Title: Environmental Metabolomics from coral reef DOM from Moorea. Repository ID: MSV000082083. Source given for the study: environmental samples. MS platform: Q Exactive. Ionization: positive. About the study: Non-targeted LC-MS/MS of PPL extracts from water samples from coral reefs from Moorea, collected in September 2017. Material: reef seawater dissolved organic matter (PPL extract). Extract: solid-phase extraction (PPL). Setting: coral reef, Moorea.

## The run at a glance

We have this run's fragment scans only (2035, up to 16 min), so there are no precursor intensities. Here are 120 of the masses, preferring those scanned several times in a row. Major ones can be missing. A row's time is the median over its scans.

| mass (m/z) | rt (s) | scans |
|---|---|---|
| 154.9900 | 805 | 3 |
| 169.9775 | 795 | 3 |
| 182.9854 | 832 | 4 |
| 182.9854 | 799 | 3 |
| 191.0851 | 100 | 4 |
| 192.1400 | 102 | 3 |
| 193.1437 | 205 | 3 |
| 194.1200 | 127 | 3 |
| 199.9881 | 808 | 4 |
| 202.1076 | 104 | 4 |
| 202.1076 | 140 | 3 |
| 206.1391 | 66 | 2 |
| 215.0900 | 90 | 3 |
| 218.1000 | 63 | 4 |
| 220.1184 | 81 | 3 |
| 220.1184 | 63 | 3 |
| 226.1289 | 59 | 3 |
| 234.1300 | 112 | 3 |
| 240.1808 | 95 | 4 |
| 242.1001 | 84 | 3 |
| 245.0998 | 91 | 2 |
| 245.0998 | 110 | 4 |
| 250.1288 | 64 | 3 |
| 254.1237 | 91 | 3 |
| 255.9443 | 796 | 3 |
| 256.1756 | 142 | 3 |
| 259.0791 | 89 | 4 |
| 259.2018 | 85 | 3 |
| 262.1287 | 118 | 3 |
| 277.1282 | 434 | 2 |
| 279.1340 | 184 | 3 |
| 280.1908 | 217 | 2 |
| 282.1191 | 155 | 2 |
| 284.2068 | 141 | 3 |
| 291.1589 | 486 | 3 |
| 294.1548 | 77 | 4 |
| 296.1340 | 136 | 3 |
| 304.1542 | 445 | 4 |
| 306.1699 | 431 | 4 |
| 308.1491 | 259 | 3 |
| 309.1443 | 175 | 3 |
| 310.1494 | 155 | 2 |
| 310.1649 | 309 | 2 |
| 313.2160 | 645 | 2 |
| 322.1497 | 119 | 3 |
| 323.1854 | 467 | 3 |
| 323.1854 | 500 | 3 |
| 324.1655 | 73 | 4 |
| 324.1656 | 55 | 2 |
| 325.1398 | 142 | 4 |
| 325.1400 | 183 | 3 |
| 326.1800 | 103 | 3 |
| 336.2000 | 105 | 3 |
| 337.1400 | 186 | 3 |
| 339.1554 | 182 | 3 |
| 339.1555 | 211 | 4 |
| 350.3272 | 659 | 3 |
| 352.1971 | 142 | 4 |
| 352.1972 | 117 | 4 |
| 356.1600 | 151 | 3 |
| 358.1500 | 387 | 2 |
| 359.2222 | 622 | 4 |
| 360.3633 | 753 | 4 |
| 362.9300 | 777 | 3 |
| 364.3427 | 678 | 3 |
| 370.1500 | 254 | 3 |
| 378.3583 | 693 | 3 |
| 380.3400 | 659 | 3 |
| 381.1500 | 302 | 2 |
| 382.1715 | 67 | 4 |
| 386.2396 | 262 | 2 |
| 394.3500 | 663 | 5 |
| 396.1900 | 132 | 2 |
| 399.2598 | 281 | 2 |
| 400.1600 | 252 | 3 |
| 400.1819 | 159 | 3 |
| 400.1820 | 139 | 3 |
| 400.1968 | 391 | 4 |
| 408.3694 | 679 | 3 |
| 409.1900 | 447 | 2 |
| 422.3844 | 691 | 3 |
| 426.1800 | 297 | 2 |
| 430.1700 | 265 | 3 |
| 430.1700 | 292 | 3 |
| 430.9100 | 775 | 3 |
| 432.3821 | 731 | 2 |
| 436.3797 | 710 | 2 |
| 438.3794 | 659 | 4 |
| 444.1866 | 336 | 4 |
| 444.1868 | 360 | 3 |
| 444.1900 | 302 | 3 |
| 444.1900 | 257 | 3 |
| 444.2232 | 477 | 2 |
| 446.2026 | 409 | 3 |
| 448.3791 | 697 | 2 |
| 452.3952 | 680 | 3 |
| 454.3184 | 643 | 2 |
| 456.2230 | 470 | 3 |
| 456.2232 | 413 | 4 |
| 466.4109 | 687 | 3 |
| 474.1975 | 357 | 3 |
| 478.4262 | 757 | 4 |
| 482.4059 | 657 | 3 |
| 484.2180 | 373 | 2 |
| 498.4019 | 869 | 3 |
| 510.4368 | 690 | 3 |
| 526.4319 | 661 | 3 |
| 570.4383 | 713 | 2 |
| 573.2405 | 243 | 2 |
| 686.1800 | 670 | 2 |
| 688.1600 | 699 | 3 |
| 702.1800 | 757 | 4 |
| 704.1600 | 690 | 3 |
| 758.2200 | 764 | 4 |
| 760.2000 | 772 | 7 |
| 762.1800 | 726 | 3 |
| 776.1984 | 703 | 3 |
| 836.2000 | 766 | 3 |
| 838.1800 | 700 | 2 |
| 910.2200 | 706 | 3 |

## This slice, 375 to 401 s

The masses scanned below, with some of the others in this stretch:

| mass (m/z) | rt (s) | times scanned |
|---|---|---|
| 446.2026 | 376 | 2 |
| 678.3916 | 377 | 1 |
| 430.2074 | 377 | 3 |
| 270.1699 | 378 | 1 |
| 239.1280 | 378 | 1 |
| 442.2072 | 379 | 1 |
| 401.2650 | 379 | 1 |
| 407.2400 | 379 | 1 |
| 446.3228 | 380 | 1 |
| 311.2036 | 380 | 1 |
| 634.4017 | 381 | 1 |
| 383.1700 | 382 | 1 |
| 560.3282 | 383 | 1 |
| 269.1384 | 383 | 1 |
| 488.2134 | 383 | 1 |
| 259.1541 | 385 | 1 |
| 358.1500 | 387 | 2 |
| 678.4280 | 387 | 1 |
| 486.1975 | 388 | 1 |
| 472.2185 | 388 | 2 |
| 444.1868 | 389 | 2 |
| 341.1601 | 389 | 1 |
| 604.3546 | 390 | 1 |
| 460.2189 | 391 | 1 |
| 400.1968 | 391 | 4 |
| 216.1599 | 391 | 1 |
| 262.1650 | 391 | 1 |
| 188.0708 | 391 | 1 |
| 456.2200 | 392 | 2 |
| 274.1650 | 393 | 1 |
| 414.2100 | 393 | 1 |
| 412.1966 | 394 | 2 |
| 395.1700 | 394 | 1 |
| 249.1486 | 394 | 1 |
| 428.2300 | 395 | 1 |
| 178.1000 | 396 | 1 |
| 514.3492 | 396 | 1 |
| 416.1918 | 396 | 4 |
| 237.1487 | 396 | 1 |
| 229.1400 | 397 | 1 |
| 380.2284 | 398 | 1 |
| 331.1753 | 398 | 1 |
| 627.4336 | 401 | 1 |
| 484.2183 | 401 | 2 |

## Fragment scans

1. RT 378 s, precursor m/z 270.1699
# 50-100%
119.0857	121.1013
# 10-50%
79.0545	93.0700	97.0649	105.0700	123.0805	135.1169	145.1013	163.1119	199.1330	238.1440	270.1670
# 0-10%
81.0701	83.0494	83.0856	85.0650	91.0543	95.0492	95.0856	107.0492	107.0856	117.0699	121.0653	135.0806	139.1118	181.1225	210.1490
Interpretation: The ion is C14H24NO4+. Confidence 1.00.
Peak assignments:
- 79.0545 = C6H7+ (C8H17NO4 lost)
- 81.0701 = C6H9+ (C8H15NO4 lost)
- 91.0543 = C7H7+ (C7H17NO4 lost)
- 93.0700 = C7H9+ (C7H15NO4 lost)
- 95.0856 = C7H11+ (C7H13NO4 lost)
- 97.0649 = C6H9O+ (C8H15NO3 lost)
- 105.0700 = C8H9+ (C6H15NO4 lost)
- 107.0856 = C8H11+ (C6H13NO4 lost)
- 119.0857 = C9H11+ (C5H13NO4 lost)
- 121.1013 = C9H13+ (C5H11NO4 lost)
- 123.0805 = C8H11O+ (C6H13NO3 lost)
- 135.1169 = C10H15+ (C4H9NO4 lost)
- 145.1013 = C11H13+
- 163.1119 = C11H15O+ (C3H9NO3 lost)
- 181.1225 = C11H17O2+ (C3H7NO2 lost)
- 199.1330 = C11H19O3+ (C3H5NO lost)
- 210.1490 = C12H20NO2+ (C2H4O2 lost)
- 238.1440 = C13H20NO3+ (CH4O lost)

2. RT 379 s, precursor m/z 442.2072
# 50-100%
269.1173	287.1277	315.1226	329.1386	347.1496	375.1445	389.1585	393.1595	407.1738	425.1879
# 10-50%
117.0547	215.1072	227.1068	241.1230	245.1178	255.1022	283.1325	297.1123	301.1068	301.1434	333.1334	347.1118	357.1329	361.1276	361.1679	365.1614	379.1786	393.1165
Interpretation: Ion C21H32NO9+, likely [M+NH4]+ of C21H28O9; structure open. Confidence 0.99.
Peak assignments:
- 117.0547 = C5H9O3+
- 215.1072 = C14H15O2+
- 227.1068 = C15H15O2+
- 241.1230 = C16H17O2+
- 245.1178 = C15H17O3+ (C6H15NO6 lost)
- 283.1325 = C18H19O3+
- 297.1123 = C18H17O4+
- 301.1434 = C18H21O4+
- 315.1226 = C18H19O5+
- 329.1386 = C19H21O5+
- 333.1334 = C18H21O6+
- 347.1118 = C18H19O7+
- 347.1496 = C19H23O6+
- 357.1329 = C20H21O6+
- 361.1276 = C19H21O7+
- 375.1445 = C20H23O7+
- 389.1585 = C21H25O7+ (2 H2O + NH3 lost)

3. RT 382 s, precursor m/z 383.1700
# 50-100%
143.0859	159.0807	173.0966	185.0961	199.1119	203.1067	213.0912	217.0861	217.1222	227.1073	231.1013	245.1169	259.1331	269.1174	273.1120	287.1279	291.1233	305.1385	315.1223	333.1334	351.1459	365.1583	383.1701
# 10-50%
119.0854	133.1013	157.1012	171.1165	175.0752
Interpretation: Ion C19H27O8+, likely [M+H]+ of C19H26O8; structure open. Confidence 0.94.
Peak assignments:
- 119.0854 = C9H11+
- 133.1013 = C10H13+
- 143.0859 = C11H11+
- 157.1012 = C12H13+
- 159.0807 = C11H11O+
- 171.1165 = C13H15+
- 173.0966 = C12H13O+
- 175.0752 = C11H11O2+
- 185.0961 = C13H13O+ (C6H14O7 lost)
- 199.1119 = C14H15O+ (C5H12O7 lost)
- 203.1067 = C13H15O2+ (C6H12O6 lost)
- 217.0861 = C13H13O3+ (C6H14O5 lost)
- 217.1222 = C14H17O2+ (C5H10O6 lost)
- 231.1013 = C14H15O3+ (C5H12O5 lost)
- 245.1169 = C15H17O3+ (C4H10O5 lost)
- 259.1331 = C16H19O3+ (C3H8O5 lost)
- 269.1174 = C17H17O3+
- 273.1120 = C16H17O4+
- 287.1279 = C17H19O4+
- 291.1233 = C16H19O5+ (C3H8O3 lost)
- 305.1385 = C17H21O5+ (C2H6O3 lost)
- 315.1223 = C18H19O5+
- 333.1334 = C18H21O6+
- 383.1701 = C19H27O8+ (precursor)

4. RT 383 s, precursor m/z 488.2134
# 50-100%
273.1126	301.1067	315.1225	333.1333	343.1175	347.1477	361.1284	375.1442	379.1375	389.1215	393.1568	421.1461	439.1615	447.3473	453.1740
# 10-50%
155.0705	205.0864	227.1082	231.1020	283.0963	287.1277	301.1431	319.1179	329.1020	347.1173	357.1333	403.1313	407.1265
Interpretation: Ion C22H34NO11+, likely [M+NH4]+ of C22H30O11; structure open.

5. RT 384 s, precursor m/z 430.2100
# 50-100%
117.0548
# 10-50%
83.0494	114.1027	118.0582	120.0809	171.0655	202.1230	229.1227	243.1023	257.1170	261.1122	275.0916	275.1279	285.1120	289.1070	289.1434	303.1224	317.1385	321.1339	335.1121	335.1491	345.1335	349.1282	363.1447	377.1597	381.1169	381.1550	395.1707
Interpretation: Ion C20H32NO9+, likely [M+NH4]+ of C20H28O9; structure open. Confidence 0.86.
Peak assignments:
- 83.0494 = C5H7O+
- 117.0548 = C5H9O3+
- 171.0655 = C8H11O4+
- 202.1230 = C13H16NO+
- 229.1227 = C15H17O2+
- 285.1120 = C17H17O4+
- 289.1434 = C17H21O4+
- 303.1224 = C17H19O5+
- 317.1385 = C18H21O5+
- 321.1339 = C17H21O6+
- 335.1121 = C17H19O7+
- 335.1491 = C18H23O6+
- 345.1335 = C19H21O6+
- 349.1282 = C18H21O7+
- 363.1447 = C19H23O7+
- 377.1597 = C20H25O7+ (2 H2O + NH3 lost)
- 381.1550 = C19H25O8+
- 395.1707 = C20H27O8+ (H2O + NH3 lost)

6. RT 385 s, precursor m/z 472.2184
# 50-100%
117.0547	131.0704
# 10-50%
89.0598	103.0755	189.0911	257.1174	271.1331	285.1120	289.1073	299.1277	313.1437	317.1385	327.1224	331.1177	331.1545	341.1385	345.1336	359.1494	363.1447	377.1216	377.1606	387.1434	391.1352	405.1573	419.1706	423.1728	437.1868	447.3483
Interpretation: Ion C22H34NO10+, likely [M+NH4]+ of C22H30O10; structure open. Confidence 0.88.
Peak assignments:
- 89.0598 = C4H9O2+
- 103.0755 = C5H11O2+
- 117.0547 = C5H9O3+
- 131.0704 = C6H11O3+
- 189.0911 = C12H13O2+
- 257.1174 = C16H17O3+
- 313.1437 = C19H21O4+
- 327.1224 = C19H19O5+
- 331.1545 = C19H23O5+
- 341.1385 = C20H21O5+
- 345.1336 = C19H21O6+
- 359.1494 = C20H23O6+
- 363.1447 = C19H23O7+
- 377.1606 = C20H25O7+
- 387.1434 = C21H23O7+
- 419.1706 = C22H27O8+ (2 H2O + NH3 lost)

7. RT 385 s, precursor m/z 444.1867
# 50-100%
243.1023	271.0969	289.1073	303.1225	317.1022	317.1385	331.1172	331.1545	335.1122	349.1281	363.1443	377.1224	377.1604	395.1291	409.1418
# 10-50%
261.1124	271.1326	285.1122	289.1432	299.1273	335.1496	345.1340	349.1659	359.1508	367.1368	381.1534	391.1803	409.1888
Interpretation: Ion C20H30NO10+, likely [M+NH4]+ of C20H26O10; structure open. Confidence 0.98.
Peak assignments:
- 243.1023 = C15H15O3+
- 261.1124 = C15H17O4+ (C5H13NO6 lost)
- 271.1326 = C17H19O3+
- 285.1122 = C17H17O4+
- 289.1432 = C17H21O4+ (C3H9NO6 lost)
- 299.1273 = C18H19O4+
- 303.1225 = C17H19O5+
- 317.1022 = C17H17O6+
- 317.1385 = C18H21O5+
- 331.1172 = C18H19O6+
- 331.1545 = C19H23O5+
- 335.1122 = C17H19O7+
- 335.1496 = C18H23O6+ (C2H7NO4 lost)
- 345.1340 = C19H21O6+
- 349.1281 = C18H21O7+
- 349.1659 = C19H25O6+ (CH5NO4 lost)
- 363.1443 = C19H23O7+
- 377.1224 = C19H21O8+
- 381.1534 = C19H25O8+ (CH5NO2 lost)

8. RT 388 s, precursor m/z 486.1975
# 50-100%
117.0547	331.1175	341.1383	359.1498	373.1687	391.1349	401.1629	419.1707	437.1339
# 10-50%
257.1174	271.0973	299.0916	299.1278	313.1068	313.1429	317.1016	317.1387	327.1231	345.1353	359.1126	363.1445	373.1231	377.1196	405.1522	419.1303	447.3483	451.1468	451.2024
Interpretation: Best ion formula, uncertain: C22H32NO11+.

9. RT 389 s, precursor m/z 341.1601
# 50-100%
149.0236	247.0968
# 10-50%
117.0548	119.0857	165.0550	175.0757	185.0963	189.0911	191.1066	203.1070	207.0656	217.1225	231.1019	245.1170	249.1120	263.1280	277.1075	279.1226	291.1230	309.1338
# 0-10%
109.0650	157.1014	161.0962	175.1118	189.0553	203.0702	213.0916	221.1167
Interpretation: Ion C17H25O7+, likely [M+H]+ of C17H24O7; structure open. Confidence 0.93.
Peak assignments:
- 109.0650 = C7H9O+
- 117.0548 = C5H9O3+
- 119.0857 = C9H11+
- 149.0236 = C8H5O3+ (C9H20O4 lost)
- 157.1014 = C12H13+ (C5H12O7 lost)
- 161.0962 = C11H13O+ (C6H12O6 lost)
- 165.0550 = C9H9O3+ (C8H16O4 lost)
- 175.0757 = C11H11O2+ (C6H14O5 lost)
- 175.1118 = C12H15O+ (C5H10O6 lost)
- 185.0963 = C13H13O+
- 189.0911 = C12H13O2+ (C5H12O5 lost)
- 191.1066 = C12H15O2+ (C5H10O5 lost)
- 203.1070 = C13H15O2+ (C4H10O5 lost)
- 207.0656 = C11H11O4+ (C6H14O3 lost)
- 213.0916 = C14H13O2+
- 217.1225 = C14H17O2+ (C3H8O5 lost)
- 221.1167 = C13H17O3+ (C4H8O4 lost)
- 231.1019 = C14H15O3+
- 245.1170 = C15H17O3+
- 247.0968 = C14H15O4+
- 249.1120 = C14H17O4+ (C3H8O3 lost)
- 263.1280 = C15H19O4+ (C2H6O3 lost)
- 277.1075 = C15H17O5+
- 279.1226 = C15H19O5+ (C2H6O2 lost)
- 291.1230 = C16H19O5+
- 309.1338 = C16H21O6+ (CH4O lost)

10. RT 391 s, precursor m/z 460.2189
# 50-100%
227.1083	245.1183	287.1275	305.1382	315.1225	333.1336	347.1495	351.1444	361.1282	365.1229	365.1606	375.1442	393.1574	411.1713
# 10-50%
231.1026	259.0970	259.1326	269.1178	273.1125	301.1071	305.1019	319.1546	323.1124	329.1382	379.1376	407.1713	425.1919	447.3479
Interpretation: Ion C21H34NO10+, likely [M+NH4]+ of C21H30O10; structure open.

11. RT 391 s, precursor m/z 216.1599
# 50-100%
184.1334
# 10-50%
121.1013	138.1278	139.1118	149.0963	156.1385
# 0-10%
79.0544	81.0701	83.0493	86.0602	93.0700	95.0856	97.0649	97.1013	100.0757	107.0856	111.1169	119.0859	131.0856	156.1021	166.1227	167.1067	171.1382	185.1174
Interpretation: Ion C11H22NO3+, likely [M+H]+ of C11H21NO3; structure open. Confidence 1.00. Likely class: Fatty Acyls.
Peak assignments:
- 81.0701 = C6H9+ (C5H13NO3 lost)
- 93.0700 = C7H9+
- 97.0649 = C6H9O+ (C5H13NO2 lost)
- 97.1013 = C7H13+ (C4H9NO3 lost)
- 111.1169 = C8H15+ (C3H7NO3 lost)
- 121.1013 = C9H13+
- 131.0856 = C10H11+
- 138.1278 = C9H16N+ (C2H6O3 lost)
- 139.1118 = C9H15O+ (C2H7NO2 lost)
- 149.0963 = C10H13O+
- 156.1385 = C9H18NO+ (C2H4O2 lost)
- 166.1227 = C10H16NO+
- 184.1334 = C10H18NO2+ (CH4O lost)

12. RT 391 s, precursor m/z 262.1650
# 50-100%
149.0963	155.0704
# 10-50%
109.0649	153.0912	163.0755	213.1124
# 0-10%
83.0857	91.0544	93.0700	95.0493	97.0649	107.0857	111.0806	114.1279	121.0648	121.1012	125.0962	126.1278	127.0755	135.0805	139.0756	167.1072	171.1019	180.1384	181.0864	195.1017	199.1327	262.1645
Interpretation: Ion C12H24NO5+, likely [M+NH4]+ of C12H20O5; structure open. Confidence 0.96.
Peak assignments:
- 93.0700 = C7H9+
- 109.0649 = C7H9O+
- 111.0806 = C7H11O+ (C5H13NO4 lost)
- 127.0755 = C7H11O2+ (C5H13NO3 lost)
- 135.0805 = C9H11O+
- 149.0963 = C10H13O+
- 153.0912 = C9H13O2+
- 163.0755 = C10H11O2+
- 171.1019 = C9H15O3+ (C3H9NO2 lost)
- 180.1384 = C11H18NO+
- 195.1017 = C11H15O3+
- 213.1124 = C11H17O4+
- 262.1645 = C12H24NO5+ (precursor)

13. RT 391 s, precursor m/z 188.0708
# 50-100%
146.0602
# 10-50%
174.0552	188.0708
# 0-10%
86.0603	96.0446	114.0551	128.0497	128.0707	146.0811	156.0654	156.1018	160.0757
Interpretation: The ion is C11H10NO2+. Confidence 1.00.
Peak assignments:
- 146.0602 = C9H8NO+ (C2H2O lost)
- 174.0552 = C10H8NO2+ (CH2 lost)
- 188.0708 = C11H10NO2+ (precursor)

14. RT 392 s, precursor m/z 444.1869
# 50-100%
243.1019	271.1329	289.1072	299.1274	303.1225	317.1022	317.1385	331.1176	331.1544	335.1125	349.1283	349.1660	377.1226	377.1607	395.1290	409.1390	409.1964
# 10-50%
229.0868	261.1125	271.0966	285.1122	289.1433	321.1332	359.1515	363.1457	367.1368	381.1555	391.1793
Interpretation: Ion C20H30NO10+, likely [M+NH4]+ of C20H26O10; structure open. A better scan would help confirm this. Confidence 0.91.
Peak assignments:
- 229.0868 = C14H13O3+
- 243.1019 = C15H15O3+
- 261.1125 = C15H17O4+ (C5H13NO6 lost)
- 271.1329 = C17H19O3+
- 285.1122 = C17H17O4+
- 289.1433 = C17H21O4+ (C3H9NO6 lost)
- 299.1274 = C18H19O4+
- 303.1225 = C17H19O5+
- 317.1022 = C17H17O6+
- 317.1385 = C18H21O5+
- 321.1332 = C17H21O6+ (C3H9NO4 lost)
- 331.1176 = C18H19O6+
- 331.1544 = C19H23O5+
- 335.1125 = C17H19O7+
- 349.1283 = C18H21O7+
- 349.1660 = C19H25O6+ (CH5NO4 lost)
- 377.1226 = C19H21O8+
- 381.1555 = C19H25O8+ (CH5NO2 lost)

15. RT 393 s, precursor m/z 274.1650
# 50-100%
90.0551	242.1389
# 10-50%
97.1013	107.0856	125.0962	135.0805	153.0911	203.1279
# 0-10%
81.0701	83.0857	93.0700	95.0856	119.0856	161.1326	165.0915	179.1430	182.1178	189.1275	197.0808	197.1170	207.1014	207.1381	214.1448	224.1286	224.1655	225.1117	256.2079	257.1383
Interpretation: The ion is C13H24NO5+. Confidence 1.00.
Peak assignments:
- 81.0701 = C6H9+ (C7H15NO5 lost)
- 83.0857 = C6H11+ (C7H13NO5 lost)
- 90.0551 = C3H8NO2+ (C10H16O3 lost)
- 93.0700 = C7H9+ (C6H15NO5 lost)
- 97.1013 = C7H13+ (C6H11NO5 lost)
- 107.0856 = C8H11+ (C5H13NO5 lost)
- 119.0856 = C9H11+
- 125.0962 = C8H13O+ (C5H11NO4 lost)
- 135.0805 = C9H11O+
- 153.0911 = C9H13O2+ (C4H11NO3 lost)
- 161.1326 = C12H17+
- 165.0915 = C10H13O2+
- 179.1430 = C12H19O+ (CH5NO4 lost)
- 182.1178 = C10H16NO2+ (C3H8O3 lost)
- 197.0808 = C10H13O4+
- 197.1170 = C11H17O3+ (C2H7NO2 lost)
- 203.1279 = C10H19O4+ (C3H5NO lost)
- 207.1014 = C12H15O3+
- 214.1448 = C11H20NO3+ (C2H4O2 lost)
- 224.1286 = C12H18NO3+
- 225.1117 = C12H17O4+
- 242.1389 = C12H20NO4+ (CH4O lost)

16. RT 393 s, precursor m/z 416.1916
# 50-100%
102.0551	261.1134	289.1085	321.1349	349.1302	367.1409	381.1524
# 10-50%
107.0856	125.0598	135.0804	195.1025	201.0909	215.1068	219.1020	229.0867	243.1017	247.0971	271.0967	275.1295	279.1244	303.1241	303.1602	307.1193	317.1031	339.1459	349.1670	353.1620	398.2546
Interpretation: The ion is C19H30NO9+.

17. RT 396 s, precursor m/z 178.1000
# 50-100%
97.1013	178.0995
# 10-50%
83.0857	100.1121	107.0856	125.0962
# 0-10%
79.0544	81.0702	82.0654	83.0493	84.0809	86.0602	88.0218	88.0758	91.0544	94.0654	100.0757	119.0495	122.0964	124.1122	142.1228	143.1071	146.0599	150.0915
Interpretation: Tentatively 8-chlorooctanamide, NC(=O)CCCCCCCCl (C8H16ClNO, [M+H]+). Confidence 0.64. Likely class: Fatty Acyls.
Peak assignments:
- 79.0544 = C6H7+
- 81.0702 = C6H9+
- 83.0857 = C6H11+ (C2H6ClNO lost)
- 86.0602 = C4H8NO+ (C4H9Cl lost)
- 97.1013 = C7H13+ (CH4ClNO lost)
- 100.0757 = C5H10NO+ (C3H7Cl lost)
- 100.1121 = C6H14N+ (C2H3ClO lost)
- 142.1228 = C8H16NO+ (HCl lost)
- 178.0995 = C8H17ClNO+ (precursor)
Structure candidates for C8H16ClNO [M+H]+, most likely first:
- 8-chlorooctanamide, NC(=O)CCCCCCCCl: 0.64
- not listed: 0.36

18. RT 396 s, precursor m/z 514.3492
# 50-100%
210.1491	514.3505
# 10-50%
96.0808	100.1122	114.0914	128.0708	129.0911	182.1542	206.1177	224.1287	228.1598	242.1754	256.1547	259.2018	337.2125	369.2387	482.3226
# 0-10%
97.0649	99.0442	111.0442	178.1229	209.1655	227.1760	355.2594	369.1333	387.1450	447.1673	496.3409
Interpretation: Ion C26H48N3O7+, likely [M+H]+ of C26H47N3O7; structure open. Confidence 0.98. Likely class: Fatty Acyls.
Peak assignments:
- 96.0808 = C6H10N+
- 97.0649 = C6H9O+
- 99.0442 = C5H7O2+
- 100.1122 = C6H14N+
- 111.0442 = C6H7O2+
- 114.0914 = C6H12NO+
- 128.0708 = C6H10NO2+
- 129.0911 = C7H13O2+
- 178.1229 = C11H16NO+
- 182.1542 = C11H20NO+
- 206.1177 = C12H16NO2+
- 209.1655 = C12H21N2O+
- 210.1491 = C12H20NO2+
- 224.1287 = C12H18NO3+
- 227.1760 = C12H23N2O2+
- 228.1598 = C12H22NO3+
- 242.1754 = C13H24NO3+
- 256.1547 = C13H22NO4+
- 259.2018 = C13H27N2O3+
- 337.2125 = C18H29N2O4+ (C8H19NO3 lost)
- 355.2594 = C19H35N2O4+ (C7H13NO3 lost)
- 369.2387 = C19H33N2O5+ (C7H15NO2 lost)
- 482.3226 = C25H44N3O6+ (CH4O lost)
- 514.3505 = C26H48N3O7+ (precursor)
Structure candidates for C26H47N3O7 [M+H]+, most likely first:
- COC(=O)CCCCCNC(=O)CCCCCNC(=O)CCCCCNC(=O)CCCCC(=O)OC: 0.46
- not listed: 0.54

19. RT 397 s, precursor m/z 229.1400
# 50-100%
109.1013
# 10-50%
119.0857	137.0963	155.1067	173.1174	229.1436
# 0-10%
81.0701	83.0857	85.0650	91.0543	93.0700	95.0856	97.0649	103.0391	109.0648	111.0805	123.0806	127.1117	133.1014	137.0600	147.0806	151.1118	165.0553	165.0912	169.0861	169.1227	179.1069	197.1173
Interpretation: No confident formula. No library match.

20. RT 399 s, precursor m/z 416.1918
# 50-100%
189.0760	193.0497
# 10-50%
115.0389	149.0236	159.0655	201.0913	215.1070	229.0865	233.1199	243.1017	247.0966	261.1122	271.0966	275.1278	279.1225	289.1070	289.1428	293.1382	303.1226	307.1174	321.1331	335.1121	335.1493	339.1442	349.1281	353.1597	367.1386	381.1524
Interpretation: Ion C19H30NO9+, likely [M+NH4]+ of C19H26O9; structure open. Confidence 0.88.
Peak assignments:
- 115.0389 = C5H7O3+
- 149.0236 = C8H5O3+
- 159.0655 = C7H11O4+
- 189.0760 = C8H13O5+
- 193.0497 = C10H9O4+
- 201.0913 = C13H13O2+
- 215.1070 = C14H15O2+
- 233.1199 = C17H15N+•
- 271.0966 = C16H15O4+
- 275.1278 = C16H19O4+
- 279.1225 = C15H19O5+ (C4H11NO4 lost)
- 289.1070 = C16H17O5+
- 289.1428 = C17H21O4+
- 293.1382 = C16H21O5+ (C3H9NO4 lost)
- 303.1226 = C17H19O5+
- 307.1174 = C16H19O6+
- 321.1331 = C17H21O6+
- 335.1121 = C17H19O7+
- 335.1493 = C18H23O6+
- 339.1442 = C17H23O7+ (C2H7NO2 lost)
- 349.1281 = C18H21O7+
- 353.1597 = C18H25O7+ (CH5NO2 lost)
- 367.1386 = C18H23O8+

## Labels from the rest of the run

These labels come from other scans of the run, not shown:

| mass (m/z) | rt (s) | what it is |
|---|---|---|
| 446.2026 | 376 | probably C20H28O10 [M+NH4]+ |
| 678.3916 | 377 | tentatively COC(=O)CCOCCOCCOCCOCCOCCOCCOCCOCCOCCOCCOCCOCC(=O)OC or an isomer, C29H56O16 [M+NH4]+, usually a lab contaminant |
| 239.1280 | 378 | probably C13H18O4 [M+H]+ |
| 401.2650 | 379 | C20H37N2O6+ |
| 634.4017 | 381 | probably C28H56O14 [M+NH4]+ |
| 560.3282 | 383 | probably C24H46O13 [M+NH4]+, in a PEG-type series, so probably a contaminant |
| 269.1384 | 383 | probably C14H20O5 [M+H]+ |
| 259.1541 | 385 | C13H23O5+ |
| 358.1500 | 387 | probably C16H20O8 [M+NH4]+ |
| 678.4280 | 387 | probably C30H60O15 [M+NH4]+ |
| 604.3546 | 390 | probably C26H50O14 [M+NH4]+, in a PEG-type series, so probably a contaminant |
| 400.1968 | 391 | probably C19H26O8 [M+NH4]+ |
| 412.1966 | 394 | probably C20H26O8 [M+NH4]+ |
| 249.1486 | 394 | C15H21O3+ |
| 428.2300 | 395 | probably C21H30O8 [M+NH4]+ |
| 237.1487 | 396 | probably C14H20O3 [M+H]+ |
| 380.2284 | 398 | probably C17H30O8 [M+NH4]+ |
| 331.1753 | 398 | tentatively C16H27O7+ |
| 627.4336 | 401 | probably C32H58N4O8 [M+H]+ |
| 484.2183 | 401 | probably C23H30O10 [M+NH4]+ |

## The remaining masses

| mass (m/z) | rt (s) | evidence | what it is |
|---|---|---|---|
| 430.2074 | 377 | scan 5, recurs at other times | probably C20H28O9 [M+NH4]+ (perhaps background, or a peak's tail) |
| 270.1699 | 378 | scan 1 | C14H24NO4+ |
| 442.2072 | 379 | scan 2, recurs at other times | probably C21H28O9 [M+NH4]+ (perhaps background, or a peak's tail) |
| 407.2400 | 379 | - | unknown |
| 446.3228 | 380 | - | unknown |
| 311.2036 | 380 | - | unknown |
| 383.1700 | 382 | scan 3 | probably C19H26O8 [M+H]+ |
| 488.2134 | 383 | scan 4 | probably C22H30O11 [M+NH4]+ |
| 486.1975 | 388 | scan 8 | tentatively C22H32NO11+ |
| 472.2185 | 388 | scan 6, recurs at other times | probably C22H30O10 [M+NH4]+ (perhaps background, or a peak's tail) |
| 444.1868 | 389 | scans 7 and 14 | probably C20H26O10 [M+NH4]+ |
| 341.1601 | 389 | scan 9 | probably C17H24O7 [M+H]+ |
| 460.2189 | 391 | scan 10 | probably C21H30O10 [M+NH4]+ |
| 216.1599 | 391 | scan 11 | probably C11H21NO3 [M+H]+ |
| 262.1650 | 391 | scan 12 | probably C12H20O5 [M+NH4]+ |
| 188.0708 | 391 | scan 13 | C11H10NO2+ |
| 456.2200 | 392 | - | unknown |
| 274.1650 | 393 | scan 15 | C13H24NO5+ |
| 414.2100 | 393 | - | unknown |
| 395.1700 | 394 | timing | probably [M+H]+ of the molecule that gives 412.1966 (C20H26O8) |
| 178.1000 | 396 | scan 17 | tentatively 8-chlorooctanamide, C8H16ClNO [M+H]+ |
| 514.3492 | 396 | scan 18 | probably C26H47N3O7 [M+H]+ |
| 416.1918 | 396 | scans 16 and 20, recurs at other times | probably C19H26O9 [M+NH4]+ (perhaps background, or a peak's tail) |
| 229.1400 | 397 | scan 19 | unknown |

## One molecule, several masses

- At 394 s, 2 masses probably come from one molecule, C20H26O8: 412.1966 [M+NH4]+ and 395.1700 [M+H]+.